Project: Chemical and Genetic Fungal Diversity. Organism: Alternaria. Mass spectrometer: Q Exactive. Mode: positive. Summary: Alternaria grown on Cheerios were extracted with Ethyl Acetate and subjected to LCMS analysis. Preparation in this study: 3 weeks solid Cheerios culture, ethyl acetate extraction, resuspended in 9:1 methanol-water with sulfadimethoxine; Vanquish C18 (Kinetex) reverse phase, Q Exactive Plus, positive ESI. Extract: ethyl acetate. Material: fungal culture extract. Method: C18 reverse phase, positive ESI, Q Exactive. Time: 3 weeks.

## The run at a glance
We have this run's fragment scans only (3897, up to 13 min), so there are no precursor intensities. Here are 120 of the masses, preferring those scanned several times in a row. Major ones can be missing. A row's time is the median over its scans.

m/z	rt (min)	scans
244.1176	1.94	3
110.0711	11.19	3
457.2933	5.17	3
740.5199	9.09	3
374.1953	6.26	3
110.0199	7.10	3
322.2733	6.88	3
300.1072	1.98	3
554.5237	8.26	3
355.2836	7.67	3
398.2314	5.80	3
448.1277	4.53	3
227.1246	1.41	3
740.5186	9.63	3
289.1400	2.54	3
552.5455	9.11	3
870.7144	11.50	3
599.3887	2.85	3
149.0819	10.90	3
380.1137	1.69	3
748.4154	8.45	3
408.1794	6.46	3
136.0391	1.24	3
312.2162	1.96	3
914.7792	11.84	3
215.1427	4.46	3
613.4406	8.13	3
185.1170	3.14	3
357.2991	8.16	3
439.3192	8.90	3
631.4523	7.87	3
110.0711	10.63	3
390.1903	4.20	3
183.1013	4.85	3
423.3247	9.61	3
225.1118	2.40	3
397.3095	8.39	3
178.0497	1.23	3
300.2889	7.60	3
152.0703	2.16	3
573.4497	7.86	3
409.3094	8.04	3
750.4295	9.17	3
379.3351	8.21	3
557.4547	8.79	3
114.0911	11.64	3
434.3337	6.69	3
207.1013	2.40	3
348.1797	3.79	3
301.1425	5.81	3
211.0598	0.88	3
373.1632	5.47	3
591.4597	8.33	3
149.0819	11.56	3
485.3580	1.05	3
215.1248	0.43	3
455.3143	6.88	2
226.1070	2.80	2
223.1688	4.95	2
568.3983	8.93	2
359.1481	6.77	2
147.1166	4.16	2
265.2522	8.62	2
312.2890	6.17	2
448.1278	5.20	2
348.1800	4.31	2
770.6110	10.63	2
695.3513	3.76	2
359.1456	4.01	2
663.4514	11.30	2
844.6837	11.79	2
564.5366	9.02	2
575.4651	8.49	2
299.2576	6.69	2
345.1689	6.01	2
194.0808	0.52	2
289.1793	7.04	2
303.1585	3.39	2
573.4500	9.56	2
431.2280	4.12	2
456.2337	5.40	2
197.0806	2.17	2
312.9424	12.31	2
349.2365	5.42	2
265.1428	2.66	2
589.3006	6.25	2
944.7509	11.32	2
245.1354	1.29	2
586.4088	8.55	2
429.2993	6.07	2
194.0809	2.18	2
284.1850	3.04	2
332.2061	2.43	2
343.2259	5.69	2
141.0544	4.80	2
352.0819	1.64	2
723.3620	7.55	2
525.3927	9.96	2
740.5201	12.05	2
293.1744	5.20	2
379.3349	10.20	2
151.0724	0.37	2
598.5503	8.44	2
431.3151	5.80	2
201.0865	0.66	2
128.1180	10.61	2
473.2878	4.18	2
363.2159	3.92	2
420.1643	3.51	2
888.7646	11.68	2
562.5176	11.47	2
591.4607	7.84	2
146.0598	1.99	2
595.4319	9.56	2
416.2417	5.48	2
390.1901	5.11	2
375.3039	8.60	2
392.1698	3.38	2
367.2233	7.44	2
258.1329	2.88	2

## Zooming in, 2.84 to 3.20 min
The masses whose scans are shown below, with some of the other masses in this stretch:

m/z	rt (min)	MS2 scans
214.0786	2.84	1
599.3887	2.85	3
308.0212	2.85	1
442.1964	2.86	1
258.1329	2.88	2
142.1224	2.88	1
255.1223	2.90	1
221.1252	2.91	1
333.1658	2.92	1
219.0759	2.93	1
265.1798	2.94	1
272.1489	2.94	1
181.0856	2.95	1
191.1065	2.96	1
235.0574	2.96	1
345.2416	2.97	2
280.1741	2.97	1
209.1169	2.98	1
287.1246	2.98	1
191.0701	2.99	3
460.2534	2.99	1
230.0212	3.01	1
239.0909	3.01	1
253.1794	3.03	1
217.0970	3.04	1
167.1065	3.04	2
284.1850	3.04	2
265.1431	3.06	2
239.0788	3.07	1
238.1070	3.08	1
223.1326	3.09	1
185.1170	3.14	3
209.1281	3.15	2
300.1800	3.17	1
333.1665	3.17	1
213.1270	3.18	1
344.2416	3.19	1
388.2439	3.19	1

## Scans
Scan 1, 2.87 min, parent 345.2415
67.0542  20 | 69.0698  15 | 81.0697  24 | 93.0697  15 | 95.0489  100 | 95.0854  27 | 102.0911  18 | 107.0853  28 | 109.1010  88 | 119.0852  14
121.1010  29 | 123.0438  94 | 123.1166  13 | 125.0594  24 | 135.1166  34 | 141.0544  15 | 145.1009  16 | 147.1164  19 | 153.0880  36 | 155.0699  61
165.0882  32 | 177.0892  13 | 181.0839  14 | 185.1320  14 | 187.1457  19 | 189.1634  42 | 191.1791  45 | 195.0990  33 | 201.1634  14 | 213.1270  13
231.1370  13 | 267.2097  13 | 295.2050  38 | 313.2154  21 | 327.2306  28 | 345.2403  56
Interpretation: Composition C22H33O3+; not identified further. Confidence 1.00.
Peak formulas, by exact mass:
  345.2403: C22H33O3+ precursor
  327.2306: C22H31O2+ loss of H2O
  313.2154: C21H29O2+ loss of CH4O
  295.2050: C21H27O+
  267.2097: C20H27+ loss of C2H6O3
  231.1370: C15H19O2+
  213.1270: C15H17O+
  201.1634: C15H21+
  191.1791: C14H23+
  189.1634: C14H21+
  185.1320: C14H17+
  155.0699: C8H11O3+
  145.1009: C11H13+
  141.0544: C7H9O3+
  135.1166: C10H15+
  125.0594: C7H9O2+
  123.1166: C9H15+
  123.0438: C7H7O2+
  119.0852: C9H11+
  109.1010: C8H13+
  107.0853: C8H11+
  95.0854: C7H11+
  95.0489: C6H7O+
  93.0697: C7H9+
  81.0697: C6H9+
  69.0698: C5H9+
  67.0542: C5H7+

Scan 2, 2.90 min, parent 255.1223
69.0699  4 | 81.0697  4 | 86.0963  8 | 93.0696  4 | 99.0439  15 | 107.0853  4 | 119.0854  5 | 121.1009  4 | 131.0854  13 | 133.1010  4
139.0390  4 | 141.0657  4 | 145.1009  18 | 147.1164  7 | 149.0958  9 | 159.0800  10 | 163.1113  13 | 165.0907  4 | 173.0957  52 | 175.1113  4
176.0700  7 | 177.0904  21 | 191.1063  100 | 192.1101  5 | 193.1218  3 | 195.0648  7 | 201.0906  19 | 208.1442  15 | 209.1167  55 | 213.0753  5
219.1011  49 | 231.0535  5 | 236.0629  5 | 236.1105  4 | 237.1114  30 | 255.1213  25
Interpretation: Composition C13H19O5+; not identified further. Confidence 1.00.
Peak formulas, by exact mass:
  255.1213: C13H19O5+ precursor
  237.1114: C13H17O4+ loss of H2O
  219.1011: C13H15O3+ loss of 2 H2O
  213.0753: C10H13O5+ loss of C3H6
  209.1167: C12H17O3+ loss of CH2O2
  201.0906: C13H13O2+ loss of 3 H2O
  195.0648: C10H11O4+ loss of C3H8O
  191.1063: C12H15O2+ loss of CH2O2 + H2O
  177.0904: C11H13O2+ loss of C2H6O3
  175.1113: C12H15O+ loss of CH4O4
  173.0957: C12H13O+
  165.0907: C10H13O2+ loss of C3H6O3
  163.1113: C11H15O+ loss of C2H4O4
  159.0800: C11H11O+
  149.0958: C10H13O+
  145.1009: C11H13+
  131.0854: C10H11+
  119.0854: C9H11+
  99.0439: C5H7O2+

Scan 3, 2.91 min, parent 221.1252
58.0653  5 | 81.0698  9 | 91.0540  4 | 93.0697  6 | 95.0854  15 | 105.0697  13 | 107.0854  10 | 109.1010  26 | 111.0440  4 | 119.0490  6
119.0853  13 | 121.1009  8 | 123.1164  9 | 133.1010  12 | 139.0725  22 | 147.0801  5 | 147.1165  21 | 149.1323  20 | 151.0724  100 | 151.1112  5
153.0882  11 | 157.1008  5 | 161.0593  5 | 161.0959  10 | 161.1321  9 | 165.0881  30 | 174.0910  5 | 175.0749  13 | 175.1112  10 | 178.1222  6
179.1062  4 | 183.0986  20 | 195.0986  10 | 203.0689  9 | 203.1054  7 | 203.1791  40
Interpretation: By mass alone: 123.1164 C9H15+, 109.1010 C8H13+, 107.0854 C8H11+, 95.0854 C7H11+, 93.0697 C7H9+, 81.0698 C6H9+.

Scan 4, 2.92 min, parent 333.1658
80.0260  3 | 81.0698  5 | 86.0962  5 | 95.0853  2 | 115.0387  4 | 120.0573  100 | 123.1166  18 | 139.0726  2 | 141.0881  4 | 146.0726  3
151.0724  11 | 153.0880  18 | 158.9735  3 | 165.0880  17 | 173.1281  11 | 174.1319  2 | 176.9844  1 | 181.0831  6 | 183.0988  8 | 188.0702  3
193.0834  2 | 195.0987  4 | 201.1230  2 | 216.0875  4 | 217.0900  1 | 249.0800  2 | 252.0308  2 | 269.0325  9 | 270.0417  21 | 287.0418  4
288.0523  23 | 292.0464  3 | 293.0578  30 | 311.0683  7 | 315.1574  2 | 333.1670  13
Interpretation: By mass alone: 173.1281 C8H17N2O2+, 123.1166 C9H15+, 81.0698 C6H9+. Candidate ion formulas, none certain: C15H21N6O3+ 0.30.

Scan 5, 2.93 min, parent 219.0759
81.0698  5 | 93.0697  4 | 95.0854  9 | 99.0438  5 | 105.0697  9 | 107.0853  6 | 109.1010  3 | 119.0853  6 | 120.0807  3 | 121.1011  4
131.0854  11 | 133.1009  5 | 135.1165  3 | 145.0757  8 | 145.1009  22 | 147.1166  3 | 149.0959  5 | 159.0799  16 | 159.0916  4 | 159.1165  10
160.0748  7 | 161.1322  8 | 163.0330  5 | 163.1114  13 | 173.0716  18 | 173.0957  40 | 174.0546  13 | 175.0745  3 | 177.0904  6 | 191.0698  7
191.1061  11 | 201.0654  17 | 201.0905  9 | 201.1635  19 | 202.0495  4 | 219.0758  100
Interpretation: C11H11N2O3+; most likely C11H10N2O3 as [M+H]+. No structure assigned.

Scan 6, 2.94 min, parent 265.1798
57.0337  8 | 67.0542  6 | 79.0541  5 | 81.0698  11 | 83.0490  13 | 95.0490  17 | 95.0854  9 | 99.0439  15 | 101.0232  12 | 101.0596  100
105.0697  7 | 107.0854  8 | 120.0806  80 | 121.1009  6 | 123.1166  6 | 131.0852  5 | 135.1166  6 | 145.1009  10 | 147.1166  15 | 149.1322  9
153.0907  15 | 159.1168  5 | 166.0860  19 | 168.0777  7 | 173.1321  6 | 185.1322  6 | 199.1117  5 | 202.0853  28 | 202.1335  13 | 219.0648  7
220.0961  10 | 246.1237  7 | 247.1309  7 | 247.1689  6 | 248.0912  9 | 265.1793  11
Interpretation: By mass alone: 173.1321 C13H17+, 159.1168 C12H15+, 149.1322 C11H17+, 145.1009 C11H13+, 135.1166 C10H15+, 131.0852 C10H11+, 123.1166 C9H15+, 107.0854 C8H11+, 105.0697 C8H9+, 101.0596 C5H9O2+, 101.0232 C4H5O3+, 99.0439 C5H7O2+, 95.0854 C7H11+, 95.0490 C6H7O+, 83.0490 C5H7O+, 81.0698 C6H9+, 79.0541 C6H7+, 67.0542 C5H7+, 57.0337 C3H5O+.

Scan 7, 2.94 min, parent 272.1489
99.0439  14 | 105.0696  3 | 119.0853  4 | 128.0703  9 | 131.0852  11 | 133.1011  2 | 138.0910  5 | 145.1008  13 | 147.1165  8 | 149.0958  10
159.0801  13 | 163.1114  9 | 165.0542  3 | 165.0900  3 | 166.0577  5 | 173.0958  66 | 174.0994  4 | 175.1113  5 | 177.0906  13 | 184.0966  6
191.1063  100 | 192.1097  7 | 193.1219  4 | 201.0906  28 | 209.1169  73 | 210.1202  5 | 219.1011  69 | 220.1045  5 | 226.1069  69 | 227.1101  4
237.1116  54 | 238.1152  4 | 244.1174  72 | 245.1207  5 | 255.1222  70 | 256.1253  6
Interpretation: Composition C13H22NO5+; not identified further. Confidence 1.00.
Peak formulas, by exact mass:
  255.1222: C13H19O5+ loss of NH3
  244.1174: C11H18NO5+ loss of C2H4
  237.1116: C13H17O4+ loss of H2O + NH3
  226.1069: C11H16NO4+ loss of C2H6O
  219.1011: C13H15O3+ loss of 2 H2O + NH3
  209.1169: C12H17O3+ loss of CH5NO2
  201.0906: C13H13O2+
  193.1219: C12H17O2+ loss of CH5NO3
  191.1063: C12H15O2+
  184.0966: C9H14NO3+ loss of C4H8O2
  177.0906: C11H13O2+
  175.1113: C12H15O+
  173.0958: C12H13O+
  163.1114: C11H15O+
  159.0801: C11H11O+
  149.0958: C10H13O+
  145.1008: C11H13+
  131.0852: C10H11+
  99.0439: C5H7O2+

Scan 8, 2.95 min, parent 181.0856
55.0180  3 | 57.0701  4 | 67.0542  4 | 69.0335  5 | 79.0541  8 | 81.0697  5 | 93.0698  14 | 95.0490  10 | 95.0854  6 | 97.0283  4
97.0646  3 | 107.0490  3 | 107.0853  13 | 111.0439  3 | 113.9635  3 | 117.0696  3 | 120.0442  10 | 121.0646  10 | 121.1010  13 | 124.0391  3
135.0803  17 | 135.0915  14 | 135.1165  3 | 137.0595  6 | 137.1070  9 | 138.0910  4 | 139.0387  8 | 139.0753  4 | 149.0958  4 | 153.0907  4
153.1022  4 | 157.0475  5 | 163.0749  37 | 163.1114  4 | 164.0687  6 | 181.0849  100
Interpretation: Composition C10H13O3+; not identified further. Confidence 1.00.
Peak formulas, by exact mass:
  181.0849: C10H13O3+ precursor
  163.0749: C10H11O2+ loss of H2O
  153.0907: C9H13O2+ loss of CO
  139.0753: C8H11O2+ loss of C2H2O
  139.0387: C7H7O3+ loss of C3H6
  137.0595: C8H9O2+ loss of C2H4O
  135.0803: C9H11O+ loss of CH2O2
  121.0646: C8H9O+ loss of C2H4O2
  117.0696: C9H9+ loss of CH2O2 + H2O
  111.0439: C6H7O2+ loss of C4H6O
  107.0853: C8H11+ loss of C2H2O3
  107.0490: C7H7O+ loss of C3H6O2
  97.0646: C6H9O+ loss of C4H4O2
  97.0283: C5H5O2+ loss of C5H8O
  95.0854: C7H11+ loss of C3H2O3
  95.0490: C6H7O+ loss of C4H6O2
  93.0698: C7H9+ loss of C3H4O3
  81.0697: C6H9+
  79.0541: C6H7+
  69.0335: C4H5O+
  67.0542: C5H7+
  57.0701: C4H9+
  55.0180: C3H3O+

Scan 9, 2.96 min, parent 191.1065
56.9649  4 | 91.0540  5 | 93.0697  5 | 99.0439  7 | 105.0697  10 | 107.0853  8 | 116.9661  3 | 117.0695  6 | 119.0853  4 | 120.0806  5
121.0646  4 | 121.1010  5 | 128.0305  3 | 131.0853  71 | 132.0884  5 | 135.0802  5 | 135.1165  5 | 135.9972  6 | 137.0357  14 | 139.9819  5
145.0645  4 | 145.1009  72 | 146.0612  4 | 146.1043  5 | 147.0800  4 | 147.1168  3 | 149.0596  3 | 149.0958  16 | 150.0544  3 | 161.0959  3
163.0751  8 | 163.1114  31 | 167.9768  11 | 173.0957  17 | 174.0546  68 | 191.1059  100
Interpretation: Composition C12H15O2+; not identified further. Confidence 1.00.
Peak formulas, by exact mass:
  191.1059: C12H15O2+ precursor
  173.0957: C12H13O+ loss of H2O
  163.1114: C11H15O+ loss of CO
  163.0751: C10H11O2+ loss of C2H4
  161.0959: C11H13O+ loss of CH2O
  149.0958: C10H13O+ loss of C2H2O
  149.0596: C9H9O2+ loss of C3H6
  147.0800: C10H11O+ loss of C2H4O
  145.1009: C11H13+ loss of CH2O2
  145.0645: C10H9O+ loss of C2H6O
  135.1165: C10H15+ loss of C2O2
  135.0802: C9H11O+ loss of C3H4O
  131.0853: C10H11+ loss of C2H4O2
  121.0646: C8H9O+ loss of C4H6O
  119.0853: C9H11+ loss of C3H4O2
  117.0695: C9H9+ loss of C3H6O2
  107.0853: C8H11+ loss of C4H4O2
  105.0697: C8H9+ loss of C4H6O2
  99.0439: C5H7O2+ loss of C7H8
  93.0697: C7H9+ loss of C5H6O2
  91.0540: C7H7+

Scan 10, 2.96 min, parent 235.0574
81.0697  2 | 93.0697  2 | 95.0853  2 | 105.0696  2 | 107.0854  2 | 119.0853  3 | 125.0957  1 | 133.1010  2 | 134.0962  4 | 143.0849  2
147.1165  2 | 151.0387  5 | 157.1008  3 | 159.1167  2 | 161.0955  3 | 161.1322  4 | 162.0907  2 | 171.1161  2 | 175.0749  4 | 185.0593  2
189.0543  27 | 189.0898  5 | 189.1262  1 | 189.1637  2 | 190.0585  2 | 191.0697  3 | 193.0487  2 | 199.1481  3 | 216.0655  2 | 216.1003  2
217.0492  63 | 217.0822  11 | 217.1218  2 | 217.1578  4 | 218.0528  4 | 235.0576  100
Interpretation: Ion formula probably C10H12NaO5+. This ion alone may not settle the call.

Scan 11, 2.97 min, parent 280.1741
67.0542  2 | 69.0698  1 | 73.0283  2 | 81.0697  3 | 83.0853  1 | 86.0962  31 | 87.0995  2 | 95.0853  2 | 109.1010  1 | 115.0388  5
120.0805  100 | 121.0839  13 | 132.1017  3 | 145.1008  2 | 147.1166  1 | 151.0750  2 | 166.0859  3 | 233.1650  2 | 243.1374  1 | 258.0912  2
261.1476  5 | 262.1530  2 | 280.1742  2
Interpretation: By mass alone: 120.0805 C8H10N+, 86.0962 C5H12N+. Often a marker: 120.0805 (phenylalanine immonium), 86.0962 (leucine or isoleucine immonium); isomers are possible.

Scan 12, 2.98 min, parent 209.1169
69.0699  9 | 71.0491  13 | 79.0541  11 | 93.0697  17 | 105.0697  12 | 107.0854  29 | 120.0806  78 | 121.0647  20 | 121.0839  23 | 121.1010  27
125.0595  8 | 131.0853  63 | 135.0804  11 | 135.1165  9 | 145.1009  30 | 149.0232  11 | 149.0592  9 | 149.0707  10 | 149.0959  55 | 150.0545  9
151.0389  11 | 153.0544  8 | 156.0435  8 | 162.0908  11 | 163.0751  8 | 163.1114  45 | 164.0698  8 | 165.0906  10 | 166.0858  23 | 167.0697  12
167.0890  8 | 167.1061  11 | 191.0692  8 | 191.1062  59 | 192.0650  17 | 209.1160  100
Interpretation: Neutral losses: H2O to 191.1062, CH2O2 to 163.1114, C2H4O2 to 149.0959, CH2O2 + H2O to 145.1009. By mass alone: 163.1114 C11H15O+, 153.0544 C8H9O3+, 149.0959 C10H13O+, 145.1009 C11H13+, 135.1165 C10H15+, 135.0804 C9H11O+, 131.0853 C10H11+, 125.0595 C7H9O2+, 121.0647 C8H9O+, 107.0854 C8H11+, 105.0697 C8H9+, 93.0697 C7H9+, 79.0541 C6H7+, 71.0491 C4H7O+, 69.0699 C5H9+.

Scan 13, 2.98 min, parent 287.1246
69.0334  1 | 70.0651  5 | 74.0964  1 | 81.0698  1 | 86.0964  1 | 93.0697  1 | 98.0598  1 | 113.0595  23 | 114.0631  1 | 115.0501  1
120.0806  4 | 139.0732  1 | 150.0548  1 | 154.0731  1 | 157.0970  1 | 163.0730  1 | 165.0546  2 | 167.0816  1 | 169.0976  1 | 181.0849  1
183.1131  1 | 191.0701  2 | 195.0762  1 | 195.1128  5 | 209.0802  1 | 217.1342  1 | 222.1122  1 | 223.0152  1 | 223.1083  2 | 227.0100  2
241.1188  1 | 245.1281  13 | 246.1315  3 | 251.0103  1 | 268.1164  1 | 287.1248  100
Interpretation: By mass alone: 167.0816 C8H11N2O2+, 120.0806 C8H10N+, 113.0595 C6H9O2+, 70.0651 C4H8N+, 69.0334 C4H5O+. Often a marker: 120.0806 (phenylalanine immonium), 70.0651 (proline immonium); isomers are possible.

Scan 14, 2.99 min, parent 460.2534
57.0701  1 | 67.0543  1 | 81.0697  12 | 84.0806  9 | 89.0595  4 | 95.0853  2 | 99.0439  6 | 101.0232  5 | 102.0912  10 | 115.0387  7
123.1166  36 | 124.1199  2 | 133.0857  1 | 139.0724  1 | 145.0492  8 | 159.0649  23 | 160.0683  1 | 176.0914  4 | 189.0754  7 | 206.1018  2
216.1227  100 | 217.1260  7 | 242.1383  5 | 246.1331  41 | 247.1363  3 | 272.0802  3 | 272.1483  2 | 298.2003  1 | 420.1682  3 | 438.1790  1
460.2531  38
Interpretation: Ion formula probably C22H38NO9+. Confidence 0.87.
Peak formulas, by exact mass:
  460.2531: C22H38NO9+ precursor
  246.1331: C11H20NO5+
  242.1383: C12H20NO4+
  216.1227: C10H18NO4+
  189.0754: C8H13O5+
  176.0914: C7H14NO4+
  159.0649: C7H11O4+
  145.0492: C6H9O4+
  123.1166: C9H15+
  115.0387: C5H7O3+
  102.0912: C5H12NO+
  101.0232: C4H5O3+
  99.0439: C5H7O2+
  84.0806: C5H10N+
  81.0697: C6H9+

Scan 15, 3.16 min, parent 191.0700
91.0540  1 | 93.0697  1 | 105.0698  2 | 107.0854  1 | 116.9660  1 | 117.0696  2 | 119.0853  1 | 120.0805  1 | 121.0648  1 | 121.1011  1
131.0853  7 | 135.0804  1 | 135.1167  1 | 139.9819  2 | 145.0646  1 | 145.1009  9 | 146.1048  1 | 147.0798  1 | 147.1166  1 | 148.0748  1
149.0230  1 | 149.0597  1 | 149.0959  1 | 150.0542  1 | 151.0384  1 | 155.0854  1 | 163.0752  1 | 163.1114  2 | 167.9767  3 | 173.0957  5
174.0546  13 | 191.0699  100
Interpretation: Ion formula probably C11H11O3+. This scan alone may not settle the call.

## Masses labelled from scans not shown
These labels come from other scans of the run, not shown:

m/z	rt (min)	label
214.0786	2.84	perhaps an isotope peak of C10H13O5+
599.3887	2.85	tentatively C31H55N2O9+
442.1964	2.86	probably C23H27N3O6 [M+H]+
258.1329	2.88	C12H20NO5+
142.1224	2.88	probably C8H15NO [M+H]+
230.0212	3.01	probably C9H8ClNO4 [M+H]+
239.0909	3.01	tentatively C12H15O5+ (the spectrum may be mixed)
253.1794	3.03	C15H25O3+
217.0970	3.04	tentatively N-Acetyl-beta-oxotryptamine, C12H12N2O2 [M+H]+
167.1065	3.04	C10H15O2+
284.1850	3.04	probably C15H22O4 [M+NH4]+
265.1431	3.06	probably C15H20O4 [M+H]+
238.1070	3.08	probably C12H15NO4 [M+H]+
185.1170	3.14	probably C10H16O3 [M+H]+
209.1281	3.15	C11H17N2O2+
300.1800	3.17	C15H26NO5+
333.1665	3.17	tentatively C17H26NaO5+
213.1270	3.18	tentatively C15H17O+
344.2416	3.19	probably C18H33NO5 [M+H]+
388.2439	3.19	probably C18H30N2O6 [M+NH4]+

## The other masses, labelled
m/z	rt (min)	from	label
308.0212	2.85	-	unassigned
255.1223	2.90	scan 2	C13H19O5+
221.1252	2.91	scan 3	unassigned
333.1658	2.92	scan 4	unassigned
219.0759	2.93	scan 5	probably C11H10N2O3 [M+H]+
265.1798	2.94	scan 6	unassigned
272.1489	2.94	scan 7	C13H22NO5+
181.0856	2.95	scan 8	C10H13O3+
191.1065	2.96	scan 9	C12H15O2+
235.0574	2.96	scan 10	tentatively C10H12NaO5+
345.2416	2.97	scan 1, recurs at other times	C22H33O3+ (perhaps background, or a peak's tail)
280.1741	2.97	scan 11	unassigned
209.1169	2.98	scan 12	unassigned
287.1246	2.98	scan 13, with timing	probably [M+Na]+ of the molecule that gives 265.1431 (C15H20O4)
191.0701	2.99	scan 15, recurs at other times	tentatively C11H11O3+ (perhaps background, or a peak's tail)
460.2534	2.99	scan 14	tentatively C22H38NO9+
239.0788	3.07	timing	probably [M+Na]+ of the molecule that gives 217.0970 (tentatively N-Acetyl-beta-oxotryptamine)
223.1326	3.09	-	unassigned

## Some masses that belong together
- At 3.04 min, 2 masses probably come from one molecule, tentatively N-Acetyl-beta-oxotryptamine (C12H12N2O2): 217.0970 [M+H]+ and 239.0788 [M+Na]+.
- At 3.06 min, 2 masses probably come from one molecule, C15H20O4: 265.1431 [M+H]+ and 287.1246 [M+Na]+.